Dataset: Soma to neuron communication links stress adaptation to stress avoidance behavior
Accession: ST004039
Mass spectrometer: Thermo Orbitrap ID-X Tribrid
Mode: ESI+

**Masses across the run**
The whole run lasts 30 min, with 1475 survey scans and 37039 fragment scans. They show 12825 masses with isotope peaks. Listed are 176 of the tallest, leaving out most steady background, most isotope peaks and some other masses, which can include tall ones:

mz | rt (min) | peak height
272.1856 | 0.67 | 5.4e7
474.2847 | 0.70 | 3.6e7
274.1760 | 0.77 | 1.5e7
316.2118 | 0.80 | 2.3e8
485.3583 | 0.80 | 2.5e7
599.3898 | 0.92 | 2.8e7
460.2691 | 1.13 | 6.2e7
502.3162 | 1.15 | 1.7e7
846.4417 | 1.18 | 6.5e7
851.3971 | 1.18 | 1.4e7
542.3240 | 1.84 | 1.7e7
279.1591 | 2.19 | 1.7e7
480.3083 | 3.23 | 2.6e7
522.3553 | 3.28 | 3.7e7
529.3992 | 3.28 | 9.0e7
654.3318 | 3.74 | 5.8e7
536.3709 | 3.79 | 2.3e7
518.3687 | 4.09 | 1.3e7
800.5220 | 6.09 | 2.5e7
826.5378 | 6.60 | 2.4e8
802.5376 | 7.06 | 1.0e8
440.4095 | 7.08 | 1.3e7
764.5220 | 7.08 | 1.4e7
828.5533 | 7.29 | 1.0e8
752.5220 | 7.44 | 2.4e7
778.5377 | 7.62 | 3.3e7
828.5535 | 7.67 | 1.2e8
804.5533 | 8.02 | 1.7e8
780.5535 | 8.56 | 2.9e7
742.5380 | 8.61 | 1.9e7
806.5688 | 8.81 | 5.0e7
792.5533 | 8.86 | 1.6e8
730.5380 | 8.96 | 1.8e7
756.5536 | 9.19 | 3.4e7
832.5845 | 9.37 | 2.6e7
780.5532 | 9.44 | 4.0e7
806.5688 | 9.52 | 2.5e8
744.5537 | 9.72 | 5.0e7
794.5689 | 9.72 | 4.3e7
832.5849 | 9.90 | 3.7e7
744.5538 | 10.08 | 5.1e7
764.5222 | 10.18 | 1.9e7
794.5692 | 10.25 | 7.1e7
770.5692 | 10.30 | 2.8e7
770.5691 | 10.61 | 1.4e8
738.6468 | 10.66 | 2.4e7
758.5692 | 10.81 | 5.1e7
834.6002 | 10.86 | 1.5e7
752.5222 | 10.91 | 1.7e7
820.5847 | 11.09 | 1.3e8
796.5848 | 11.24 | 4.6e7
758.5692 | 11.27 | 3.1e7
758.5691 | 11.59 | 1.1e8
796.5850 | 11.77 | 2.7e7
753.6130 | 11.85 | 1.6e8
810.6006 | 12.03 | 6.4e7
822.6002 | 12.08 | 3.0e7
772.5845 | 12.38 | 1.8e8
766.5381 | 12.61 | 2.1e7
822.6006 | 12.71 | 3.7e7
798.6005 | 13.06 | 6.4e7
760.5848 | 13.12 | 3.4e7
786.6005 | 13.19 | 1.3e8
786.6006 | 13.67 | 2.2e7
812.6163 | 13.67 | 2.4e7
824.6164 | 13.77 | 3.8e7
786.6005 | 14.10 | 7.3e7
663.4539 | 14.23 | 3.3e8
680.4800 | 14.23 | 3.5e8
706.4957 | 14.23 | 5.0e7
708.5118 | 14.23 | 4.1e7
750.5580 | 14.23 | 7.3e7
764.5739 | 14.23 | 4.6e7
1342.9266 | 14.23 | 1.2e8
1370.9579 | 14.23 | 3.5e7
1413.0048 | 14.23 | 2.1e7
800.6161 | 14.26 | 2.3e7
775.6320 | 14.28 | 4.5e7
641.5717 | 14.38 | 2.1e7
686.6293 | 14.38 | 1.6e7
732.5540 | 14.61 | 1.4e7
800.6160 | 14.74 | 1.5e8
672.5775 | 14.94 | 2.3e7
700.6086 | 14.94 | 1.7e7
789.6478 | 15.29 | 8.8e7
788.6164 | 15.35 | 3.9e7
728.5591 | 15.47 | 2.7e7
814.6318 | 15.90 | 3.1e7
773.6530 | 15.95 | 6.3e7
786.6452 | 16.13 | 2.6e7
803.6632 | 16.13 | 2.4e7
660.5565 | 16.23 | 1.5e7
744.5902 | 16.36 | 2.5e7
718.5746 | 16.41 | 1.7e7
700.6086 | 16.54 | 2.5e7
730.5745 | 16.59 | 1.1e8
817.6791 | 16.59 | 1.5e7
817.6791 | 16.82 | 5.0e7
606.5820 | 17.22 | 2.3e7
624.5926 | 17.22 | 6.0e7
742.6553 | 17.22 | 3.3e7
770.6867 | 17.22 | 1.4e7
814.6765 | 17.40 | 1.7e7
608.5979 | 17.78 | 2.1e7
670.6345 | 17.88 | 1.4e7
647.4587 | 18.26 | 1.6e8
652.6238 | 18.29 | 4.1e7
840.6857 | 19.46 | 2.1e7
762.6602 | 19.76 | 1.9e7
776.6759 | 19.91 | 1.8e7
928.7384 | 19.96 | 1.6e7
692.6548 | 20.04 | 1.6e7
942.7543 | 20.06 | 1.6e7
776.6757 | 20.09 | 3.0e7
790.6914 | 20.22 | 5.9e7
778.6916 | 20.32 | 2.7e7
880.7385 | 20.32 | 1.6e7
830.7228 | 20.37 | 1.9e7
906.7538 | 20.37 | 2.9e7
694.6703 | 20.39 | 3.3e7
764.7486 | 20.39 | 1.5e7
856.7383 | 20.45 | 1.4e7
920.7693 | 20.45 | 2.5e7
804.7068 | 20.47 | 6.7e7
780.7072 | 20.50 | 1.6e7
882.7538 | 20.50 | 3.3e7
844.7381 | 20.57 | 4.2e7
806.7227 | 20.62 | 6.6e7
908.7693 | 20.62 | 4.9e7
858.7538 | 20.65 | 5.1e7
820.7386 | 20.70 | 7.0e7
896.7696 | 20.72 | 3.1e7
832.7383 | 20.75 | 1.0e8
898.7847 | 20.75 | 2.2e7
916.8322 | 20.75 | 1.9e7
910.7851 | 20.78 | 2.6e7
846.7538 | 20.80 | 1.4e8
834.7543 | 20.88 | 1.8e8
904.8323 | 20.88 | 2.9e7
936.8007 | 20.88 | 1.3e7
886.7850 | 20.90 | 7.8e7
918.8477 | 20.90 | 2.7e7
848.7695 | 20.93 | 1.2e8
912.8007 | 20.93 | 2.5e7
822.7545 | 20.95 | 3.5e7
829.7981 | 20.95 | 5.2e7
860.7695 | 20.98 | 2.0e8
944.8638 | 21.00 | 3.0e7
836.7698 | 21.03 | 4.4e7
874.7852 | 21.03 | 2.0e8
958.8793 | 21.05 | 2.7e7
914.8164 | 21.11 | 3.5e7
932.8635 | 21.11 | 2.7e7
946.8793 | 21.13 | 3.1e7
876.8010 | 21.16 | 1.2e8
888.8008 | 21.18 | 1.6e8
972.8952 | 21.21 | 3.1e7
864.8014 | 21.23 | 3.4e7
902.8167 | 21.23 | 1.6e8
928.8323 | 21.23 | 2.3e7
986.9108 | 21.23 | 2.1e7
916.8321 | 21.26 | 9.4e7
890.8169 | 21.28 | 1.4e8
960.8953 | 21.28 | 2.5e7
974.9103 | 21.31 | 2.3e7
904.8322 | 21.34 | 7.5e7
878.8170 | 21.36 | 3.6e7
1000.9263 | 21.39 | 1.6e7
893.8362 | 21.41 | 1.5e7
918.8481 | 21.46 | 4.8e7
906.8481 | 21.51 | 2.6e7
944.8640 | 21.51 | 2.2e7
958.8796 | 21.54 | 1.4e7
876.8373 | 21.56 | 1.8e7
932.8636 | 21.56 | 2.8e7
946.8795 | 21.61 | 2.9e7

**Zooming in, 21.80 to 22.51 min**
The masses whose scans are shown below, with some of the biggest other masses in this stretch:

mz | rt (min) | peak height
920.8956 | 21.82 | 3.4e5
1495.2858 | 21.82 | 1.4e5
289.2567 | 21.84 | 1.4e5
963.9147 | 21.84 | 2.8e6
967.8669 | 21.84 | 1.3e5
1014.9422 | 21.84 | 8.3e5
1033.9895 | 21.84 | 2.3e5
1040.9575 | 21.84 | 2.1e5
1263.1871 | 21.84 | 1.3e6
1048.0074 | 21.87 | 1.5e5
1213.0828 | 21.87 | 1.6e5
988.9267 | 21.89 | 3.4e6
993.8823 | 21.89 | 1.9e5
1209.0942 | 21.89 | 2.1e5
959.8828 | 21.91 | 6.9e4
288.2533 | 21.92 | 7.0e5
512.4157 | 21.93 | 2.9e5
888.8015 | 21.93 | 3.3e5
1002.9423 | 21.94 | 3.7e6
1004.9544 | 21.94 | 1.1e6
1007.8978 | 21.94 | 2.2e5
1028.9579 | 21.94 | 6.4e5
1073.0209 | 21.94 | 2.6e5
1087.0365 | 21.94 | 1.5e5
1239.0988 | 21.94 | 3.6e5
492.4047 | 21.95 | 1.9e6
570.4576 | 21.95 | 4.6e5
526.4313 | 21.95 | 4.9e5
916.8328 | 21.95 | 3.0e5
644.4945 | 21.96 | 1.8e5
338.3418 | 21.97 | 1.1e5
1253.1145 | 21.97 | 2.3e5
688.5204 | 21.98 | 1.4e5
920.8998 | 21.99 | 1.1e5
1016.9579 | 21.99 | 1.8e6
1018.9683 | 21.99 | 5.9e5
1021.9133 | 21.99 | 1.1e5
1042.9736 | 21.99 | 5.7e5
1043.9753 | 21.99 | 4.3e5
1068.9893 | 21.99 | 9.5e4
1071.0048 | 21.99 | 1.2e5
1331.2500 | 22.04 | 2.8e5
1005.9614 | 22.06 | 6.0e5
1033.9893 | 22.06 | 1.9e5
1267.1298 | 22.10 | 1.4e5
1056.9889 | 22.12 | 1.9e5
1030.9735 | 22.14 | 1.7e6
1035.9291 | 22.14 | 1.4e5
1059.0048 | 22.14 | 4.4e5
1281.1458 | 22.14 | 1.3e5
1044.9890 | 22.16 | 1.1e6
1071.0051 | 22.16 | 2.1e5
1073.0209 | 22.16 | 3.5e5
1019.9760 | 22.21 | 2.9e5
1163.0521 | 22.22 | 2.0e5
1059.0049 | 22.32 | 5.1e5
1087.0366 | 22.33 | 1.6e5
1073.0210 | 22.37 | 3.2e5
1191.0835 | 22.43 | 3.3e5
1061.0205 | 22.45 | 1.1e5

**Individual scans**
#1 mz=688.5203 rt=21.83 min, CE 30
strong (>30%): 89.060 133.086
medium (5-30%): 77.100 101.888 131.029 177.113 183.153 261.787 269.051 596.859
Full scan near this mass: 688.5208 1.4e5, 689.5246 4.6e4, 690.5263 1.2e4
Best ion formula, uncertain: C34H74NO12+. A better scan would help confirm this. Estimated probability 0.70.
Peaks:
  269.051 C8H13O10+
  177.113 C8H17O4+
  133.086 C6H13O3+
  89.060 C4H9O2+
Ranked candidates for C34H70O12 [M+NH4]+:
  CCCCCCCCCCCCOCCOCCOCCOCCOCCOCCOCCOCCOCCOCCOCCO 0.11
  CCCCCCCOCCOCCOCCOCCOCCOCCOCCOCCOCCOCCOCCOCCCCC 0.03
  other 0.86

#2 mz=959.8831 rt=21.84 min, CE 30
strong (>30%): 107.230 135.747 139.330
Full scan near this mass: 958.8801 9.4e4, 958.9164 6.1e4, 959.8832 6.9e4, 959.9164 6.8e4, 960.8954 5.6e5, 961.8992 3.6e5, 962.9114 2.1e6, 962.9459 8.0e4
Best ion formula, uncertain: C61H116NO6+. The selected precursor is its M+1 isotope peak.

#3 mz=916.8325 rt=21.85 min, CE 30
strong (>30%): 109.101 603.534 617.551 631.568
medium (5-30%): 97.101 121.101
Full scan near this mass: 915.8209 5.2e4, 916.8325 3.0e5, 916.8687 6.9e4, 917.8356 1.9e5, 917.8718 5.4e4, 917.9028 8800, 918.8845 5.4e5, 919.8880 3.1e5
[M+NH4]+ of TG 55:3, C58H106O6 (rule-based lipid annotation).
Peaks:
  603.534 C39H71O4+
  121.101 C9H13+
  109.101 C8H13+
  97.101 C7H13+

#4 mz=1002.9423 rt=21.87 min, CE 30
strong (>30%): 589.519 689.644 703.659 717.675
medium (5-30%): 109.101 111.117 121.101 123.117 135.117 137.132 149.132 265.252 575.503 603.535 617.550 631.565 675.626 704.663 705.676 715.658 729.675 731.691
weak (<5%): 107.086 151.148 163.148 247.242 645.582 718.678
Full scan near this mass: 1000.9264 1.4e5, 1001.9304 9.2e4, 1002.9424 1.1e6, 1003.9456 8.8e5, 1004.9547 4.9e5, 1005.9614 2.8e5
Level 3: TG 61:2 | C64H120O6 | [M+NH4]+.
Peaks:
  731.691 C48H91O4+
  729.675 C48H89O4+
  717.675 C47H89O4+
  715.658 C47H87O4+
  705.676 C46H89O4+
  703.659 C46H87O4+
  689.644 C45H85O4+
  675.626 C44H83O4+
  631.565 C41H75O4+
  617.550 C40H73O4+
  603.535 C39H71O4+
  589.519 C38H69O4+
  575.503 C37H67O4+
  265.252 C18H33O+
  163.148 C12H19+
  151.148 C11H19+
  149.132 C11H17+
  137.132 C10H17+
  135.117 C10H15+
  123.117 C9H15+
  121.101 C9H13+
  111.117 C8H15+
  109.101 C8H13+

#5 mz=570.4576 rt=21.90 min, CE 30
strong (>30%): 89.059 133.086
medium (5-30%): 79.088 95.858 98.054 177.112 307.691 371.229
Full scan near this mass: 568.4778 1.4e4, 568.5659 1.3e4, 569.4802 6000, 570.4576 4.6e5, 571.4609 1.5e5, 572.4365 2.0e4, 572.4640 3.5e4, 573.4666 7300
Ion C29H64NO9+, likely [M+NH4]+ of C29H60O9; structure open. Estimated probability 0.95.
Peaks:
  177.112 C8H17O4+
  133.086 C6H13O3+
  89.059 C4H9O2+
Ranked candidates for C29H60O9 [M+NH4]+:
  CCCCCCCCCCCC(C)OCCOCCOCCOCCOCCOCCOCCOCCO 0.26
  CCCCCCCCCCCCCOCCOCCOCCOCCOCCOCCOCCOCCO 0.14
  CCCCCCCCCCC(CC)OCCOCCOCCOCCOCCOCCOCCOCCO (in silico) 0.04
  CCCCCCC(CCCCCC)OCCOCCOCCOCCOCCOCCOCCOCCO (in silico) 0.03
  other 0.53

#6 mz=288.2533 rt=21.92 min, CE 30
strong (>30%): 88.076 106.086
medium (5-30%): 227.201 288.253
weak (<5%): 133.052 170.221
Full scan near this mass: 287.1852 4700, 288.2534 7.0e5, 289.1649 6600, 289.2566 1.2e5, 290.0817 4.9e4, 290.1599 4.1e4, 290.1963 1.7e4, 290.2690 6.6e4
[M+H]+ of C16H33NO3: Lauryl diethanolamide, CCCCCCCCCCCC(=O)N(CCO)CCO, or an isomer much like it. Estimated probability 0.99. Class: Fatty Acyls.
Peaks:
  288.253 C16H34NO3+ (precursor)
  227.201 C14H27O2+
  106.086 C4H12NO2+
  88.076 C4H10NO+
Ranked candidates for C16H33NO3 [M+H]+:
  Lauryl diethanolamide, CCCCCCCCCCCC(=O)N(CCO)CCO 0.16
  other 0.84

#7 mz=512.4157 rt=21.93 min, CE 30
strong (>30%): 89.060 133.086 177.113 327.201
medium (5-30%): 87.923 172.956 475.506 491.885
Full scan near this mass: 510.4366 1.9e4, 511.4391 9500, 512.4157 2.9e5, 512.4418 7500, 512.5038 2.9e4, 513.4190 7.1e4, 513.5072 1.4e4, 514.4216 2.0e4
Ion C26H58NO8+, likely [M+NH4]+ of C26H54O8; structure open. Estimated probability 0.95. Class: Organooxygen compounds.
Peaks:
  327.201 C14H31O8+
  177.113 C8H17O4+
  133.086 C6H13O3+
  89.060 C4H9O2+

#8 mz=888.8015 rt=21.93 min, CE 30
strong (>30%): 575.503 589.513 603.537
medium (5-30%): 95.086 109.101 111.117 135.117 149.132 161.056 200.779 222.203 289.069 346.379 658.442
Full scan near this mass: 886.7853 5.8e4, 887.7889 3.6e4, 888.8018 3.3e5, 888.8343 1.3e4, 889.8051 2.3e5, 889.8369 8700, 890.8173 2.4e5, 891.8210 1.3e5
Lipid: TG 53:3 (C56H102O6, [M+NH4]+).
Peaks:
  575.503 C37H67O4+
  149.132 C11H17+
  135.117 C10H15+
  111.117 C8H15+
  109.101 C8H13+
  95.086 C7H11+

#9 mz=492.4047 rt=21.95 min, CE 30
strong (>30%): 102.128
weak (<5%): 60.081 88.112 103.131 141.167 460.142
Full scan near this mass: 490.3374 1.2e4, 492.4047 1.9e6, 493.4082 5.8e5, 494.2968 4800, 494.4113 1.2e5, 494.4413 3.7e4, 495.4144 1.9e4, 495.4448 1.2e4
Best ion formula, uncertain: C30H54NO4+. Estimated probability 0.65.
Peaks:
  102.128 C6H16N+

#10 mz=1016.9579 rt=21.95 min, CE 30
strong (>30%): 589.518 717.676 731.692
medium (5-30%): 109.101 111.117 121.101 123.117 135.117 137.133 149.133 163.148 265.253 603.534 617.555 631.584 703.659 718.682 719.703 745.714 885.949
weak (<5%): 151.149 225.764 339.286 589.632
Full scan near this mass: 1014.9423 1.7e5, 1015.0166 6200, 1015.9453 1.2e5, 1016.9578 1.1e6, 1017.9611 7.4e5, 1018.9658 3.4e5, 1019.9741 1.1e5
Lipid: TG 62:2 (C65H122O6, [M+NH4]+).
Peaks:
  731.692 C48H91O4+
  717.676 C47H89O4+
  703.659 C46H87O4+
  631.584 C38H79O6+
  603.534 C39H71O4+
  589.518 C38H69O4+
  163.148 C12H19+
  151.149 C11H19+
  149.133 C11H17+
  137.133 C10H17+
  135.117 C10H15+
  123.117 C9H15+
  121.101 C9H13+
  111.117 C8H15+
  109.101 C8H13+

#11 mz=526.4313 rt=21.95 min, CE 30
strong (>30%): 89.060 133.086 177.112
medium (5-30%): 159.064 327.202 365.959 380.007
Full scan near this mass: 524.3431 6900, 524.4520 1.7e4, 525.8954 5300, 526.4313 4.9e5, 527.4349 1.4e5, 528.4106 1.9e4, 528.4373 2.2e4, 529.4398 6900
Ion C27H60NO8+, likely [M+NH4]+ of C27H56O8; structure open. Estimated probability 0.97. Class: Organooxygen compounds.
Peaks:
  159.064 C7H11O4+
Ranked candidates for C27H56O8 [M+NH4]+:
  CCCCCCCCCCCCCOCCOCCOCCOCCOCCOCCOCCO 0.19
  CCCCCCCCCCCC(C)OCCOCCOCCOCCOCCOCCOCCO (in silico) 0.10
  other 0.71

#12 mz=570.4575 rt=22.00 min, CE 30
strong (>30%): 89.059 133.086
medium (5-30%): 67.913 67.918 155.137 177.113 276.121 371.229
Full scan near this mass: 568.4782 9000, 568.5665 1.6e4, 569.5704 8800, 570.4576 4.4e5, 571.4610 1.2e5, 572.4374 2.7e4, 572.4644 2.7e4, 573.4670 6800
Ion C29H64NO9+, likely [M+NH4]+ of C29H60O9; structure open. Estimated probability 0.94. Class: Organooxygen compounds.
Peaks:
  177.113 C8H17O4+
  133.086 C6H13O3+
  89.059 C4H9O2+
Ranked candidates for C29H60O9 [M+NH4]+:
  CCCCCCCCCCCC(C)OCCOCCOCCOCCOCCOCCOCCOCCO 0.26
  CCCCCCCCCCCCCOCCOCCOCCOCCOCCOCCOCCOCCO 0.14
  CCCCCCCCCCC(CC)OCCOCCOCCOCCOCCOCCOCCOCCO (in silico) 0.04
  CCCCCCC(CCCCCC)OCCOCCOCCOCCOCCOCCOCCOCCO (in silico) 0.03
  other 0.53

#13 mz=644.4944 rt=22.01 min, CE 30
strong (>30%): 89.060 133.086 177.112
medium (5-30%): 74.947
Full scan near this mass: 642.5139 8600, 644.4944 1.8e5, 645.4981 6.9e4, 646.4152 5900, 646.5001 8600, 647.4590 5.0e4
Ion C32H70NO11+, likely [M+NH4]+ of C32H66O11; structure open. Estimated probability 0.97. Class: Organooxygen compounds.
Peaks:
  177.112 C8H17O4+
  133.086 C6H13O3+
  89.060 C4H9O2+
Ranked candidates for C32H66O11 [M+NH4]+:
  CCCCCCCCCCCCOCCOCCOCCOCCOCCOCCOCCOCCOCCOCCO 0.45
  CCCCCCCCCCCCC(O)COCCOCCOCCOCCOCCOCCOCCOCCOCCO 0.03
  other 0.52

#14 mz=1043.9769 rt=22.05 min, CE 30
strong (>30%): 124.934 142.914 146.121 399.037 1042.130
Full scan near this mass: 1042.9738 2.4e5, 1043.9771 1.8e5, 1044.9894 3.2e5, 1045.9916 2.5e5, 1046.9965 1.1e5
Best ion formula, uncertain: C67H128NO6+. The selected precursor is its M+1 isotope peak.

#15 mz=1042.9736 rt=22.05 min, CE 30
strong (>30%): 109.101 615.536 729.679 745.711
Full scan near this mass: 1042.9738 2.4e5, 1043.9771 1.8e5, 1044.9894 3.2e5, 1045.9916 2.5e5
Best ion formula, uncertain: C67H128NO6+. A better scan would help confirm this.

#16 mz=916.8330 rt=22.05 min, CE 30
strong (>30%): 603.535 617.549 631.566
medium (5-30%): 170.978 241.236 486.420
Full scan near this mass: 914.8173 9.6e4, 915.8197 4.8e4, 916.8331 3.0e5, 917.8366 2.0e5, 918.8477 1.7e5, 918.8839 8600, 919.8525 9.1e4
[M+NH4]+ of TG 55:3, C58H106O6 (rule-based lipid annotation).
Peaks:
  631.566 C41H75O4+
  617.549 C40H73O4+
  603.535 C39H71O4+

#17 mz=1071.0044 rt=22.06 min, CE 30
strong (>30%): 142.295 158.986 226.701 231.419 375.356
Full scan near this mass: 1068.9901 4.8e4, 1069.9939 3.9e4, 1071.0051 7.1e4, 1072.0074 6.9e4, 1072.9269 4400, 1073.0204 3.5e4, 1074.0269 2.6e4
Composition C69H132NO6+; not identified further. A better scan would help confirm this. Some main peaks are unassigned, so the spectrum may be mixed.

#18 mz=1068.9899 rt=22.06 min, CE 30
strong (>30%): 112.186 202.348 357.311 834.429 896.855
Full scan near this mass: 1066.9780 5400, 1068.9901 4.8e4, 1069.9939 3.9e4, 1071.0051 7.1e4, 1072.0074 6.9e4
Best ion formula, uncertain: C69H130NO6+. A better scan would help confirm this. Some main peaks are unassigned, so the spectrum may be mixed.

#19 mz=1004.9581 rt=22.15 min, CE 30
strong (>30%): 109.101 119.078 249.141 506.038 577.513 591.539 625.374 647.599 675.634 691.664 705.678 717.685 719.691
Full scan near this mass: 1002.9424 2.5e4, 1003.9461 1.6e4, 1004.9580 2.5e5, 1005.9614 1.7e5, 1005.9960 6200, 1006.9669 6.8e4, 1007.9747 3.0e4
Level 3: TG 61:1 | C64H122O6 | [M+NH4]+.
Peaks:
  719.691 C47H91O4+
  109.101 C8H13+

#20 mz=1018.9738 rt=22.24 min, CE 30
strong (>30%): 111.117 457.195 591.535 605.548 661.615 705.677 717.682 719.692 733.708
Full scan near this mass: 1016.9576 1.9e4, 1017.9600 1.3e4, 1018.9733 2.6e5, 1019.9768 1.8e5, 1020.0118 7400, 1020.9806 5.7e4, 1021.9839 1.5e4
[M+NH4]+ of TG 62:1, C65H124O6 (rule-based lipid annotation).
Peaks:
  605.548 C39H73O4+
  591.535 C38H71O4+
  111.117 C8H15+

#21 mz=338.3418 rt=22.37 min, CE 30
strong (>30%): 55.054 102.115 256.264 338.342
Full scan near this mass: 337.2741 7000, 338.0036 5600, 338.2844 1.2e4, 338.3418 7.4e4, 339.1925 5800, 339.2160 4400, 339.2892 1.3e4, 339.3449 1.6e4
Composition C22H44NO+; not identified further. Estimated probability 0.95.
Peaks:
  338.342 C22H44NO+ (precursor)
  256.264 C16H34NO+
  55.054 C4H7+
Ranked candidates for C22H43NO [M+H]+:
  N-cyclohexylhexadecanamide, CCCCCCCCCCCCCCCC(=O)NC1CCCCC1 0.26
  other 0.74

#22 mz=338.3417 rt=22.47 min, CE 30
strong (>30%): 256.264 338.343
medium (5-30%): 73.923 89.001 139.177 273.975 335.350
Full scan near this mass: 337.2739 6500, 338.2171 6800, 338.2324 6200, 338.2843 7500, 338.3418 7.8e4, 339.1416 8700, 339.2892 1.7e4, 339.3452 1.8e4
Best ion formula, uncertain: C22H44NO+.

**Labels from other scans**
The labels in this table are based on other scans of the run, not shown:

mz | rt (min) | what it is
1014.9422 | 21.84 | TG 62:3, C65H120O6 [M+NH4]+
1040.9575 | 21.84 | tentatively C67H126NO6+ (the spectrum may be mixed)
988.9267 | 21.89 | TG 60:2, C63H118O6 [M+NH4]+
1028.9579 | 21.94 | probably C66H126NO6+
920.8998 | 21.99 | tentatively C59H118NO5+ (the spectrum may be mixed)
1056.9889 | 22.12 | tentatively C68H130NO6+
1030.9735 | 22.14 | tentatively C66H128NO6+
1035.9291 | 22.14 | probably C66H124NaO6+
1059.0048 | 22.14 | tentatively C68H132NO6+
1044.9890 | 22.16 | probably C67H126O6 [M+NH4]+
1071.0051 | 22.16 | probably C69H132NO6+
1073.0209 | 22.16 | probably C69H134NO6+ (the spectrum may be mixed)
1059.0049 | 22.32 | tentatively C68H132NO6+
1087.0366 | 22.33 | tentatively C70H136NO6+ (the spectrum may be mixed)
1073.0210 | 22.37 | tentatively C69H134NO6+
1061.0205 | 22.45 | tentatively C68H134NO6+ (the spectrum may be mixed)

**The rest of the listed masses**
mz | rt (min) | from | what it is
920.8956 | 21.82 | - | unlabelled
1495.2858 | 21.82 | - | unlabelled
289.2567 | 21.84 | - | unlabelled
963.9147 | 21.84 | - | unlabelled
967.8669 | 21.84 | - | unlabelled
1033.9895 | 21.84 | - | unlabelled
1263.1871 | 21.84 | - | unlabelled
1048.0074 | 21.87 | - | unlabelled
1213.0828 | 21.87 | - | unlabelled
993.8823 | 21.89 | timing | probably [M+Na]+ of the molecule that gives 988.9267 (TG 60:2)
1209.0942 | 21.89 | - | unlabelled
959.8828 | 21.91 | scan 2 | perhaps an isotope peak of C61H116NO6+
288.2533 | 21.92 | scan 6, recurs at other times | Lauryl diethanolamide or an isomer, C16H33NO3 [M+H]+, usually a lab contaminant (perhaps background, or a peak's tail)
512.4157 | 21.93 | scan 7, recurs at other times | probably C26H54O8 [M+NH4]+ (perhaps background, or a peak's tail)
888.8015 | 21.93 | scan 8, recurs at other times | TG 53:3, C56H102O6 [M+NH4]+ (perhaps background, or a peak's tail)
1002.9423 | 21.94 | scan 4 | TG 61:2, C64H120O6 [M+NH4]+
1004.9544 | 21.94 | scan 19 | TG 61:1, C64H122O6 [M+NH4]+
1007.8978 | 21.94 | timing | probably [M+Na]+ of the molecule that gives 1002.9423 (TG 61:2)
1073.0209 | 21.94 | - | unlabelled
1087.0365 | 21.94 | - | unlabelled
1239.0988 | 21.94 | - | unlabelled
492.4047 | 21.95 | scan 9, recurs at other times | tentatively C30H54NO4+ (perhaps background, or a peak's tail)
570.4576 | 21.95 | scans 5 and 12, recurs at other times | probably C29H60O9 [M+NH4]+ (perhaps background, or a peak's tail)
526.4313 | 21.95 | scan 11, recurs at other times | probably C27H56O8 [M+NH4]+ (perhaps background, or a peak's tail)
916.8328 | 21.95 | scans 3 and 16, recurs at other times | TG 55:3, C58H106O6 [M+NH4]+ (perhaps background, or a peak's tail)
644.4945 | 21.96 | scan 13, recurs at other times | probably C32H66O11 [M+NH4]+ (perhaps background, or a peak's tail)
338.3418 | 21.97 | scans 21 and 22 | C22H44NO+
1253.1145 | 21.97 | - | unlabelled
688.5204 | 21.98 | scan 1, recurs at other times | tentatively C34H74NO12+ (perhaps background, or a peak's tail)
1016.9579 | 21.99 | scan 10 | TG 62:2, C65H122O6 [M+NH4]+
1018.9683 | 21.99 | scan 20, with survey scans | probably an isotope peak of 1016.9579, and not the ion that its scan alone suggests
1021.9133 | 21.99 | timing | probably [M+Na]+ of the molecule that gives 1016.9579 (TG 62:2)
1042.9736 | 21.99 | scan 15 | tentatively C67H128NO6+
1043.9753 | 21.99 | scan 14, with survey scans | probably an isotope peak of 1042.9736
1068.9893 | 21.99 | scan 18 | tentatively C69H130NO6+ (the spectrum may be mixed)
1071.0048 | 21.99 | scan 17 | probably C69H132NO6+ (the spectrum may be mixed)
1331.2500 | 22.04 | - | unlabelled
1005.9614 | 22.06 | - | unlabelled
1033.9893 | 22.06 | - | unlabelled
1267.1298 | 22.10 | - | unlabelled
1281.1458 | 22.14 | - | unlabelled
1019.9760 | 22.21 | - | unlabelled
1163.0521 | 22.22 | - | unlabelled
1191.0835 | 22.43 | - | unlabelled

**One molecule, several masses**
- At 21.89 min, 2 masses probably come from one molecule, TG 60:2 (C63H118O6): 988.9267 [M+NH4]+ and 993.8823 [M+Na]+.
- At 21.94 min, 2 masses probably come from one molecule, TG 61:2 (C64H120O6): 1002.9423 [M+NH4]+ and 1007.8978 [M+Na]+.
- At 21.99 min, 2 masses probably come from one molecule, TG 62:2 (C65H122O6): 1016.9579 [M+NH4]+ and 1021.9133 [M+Na]+.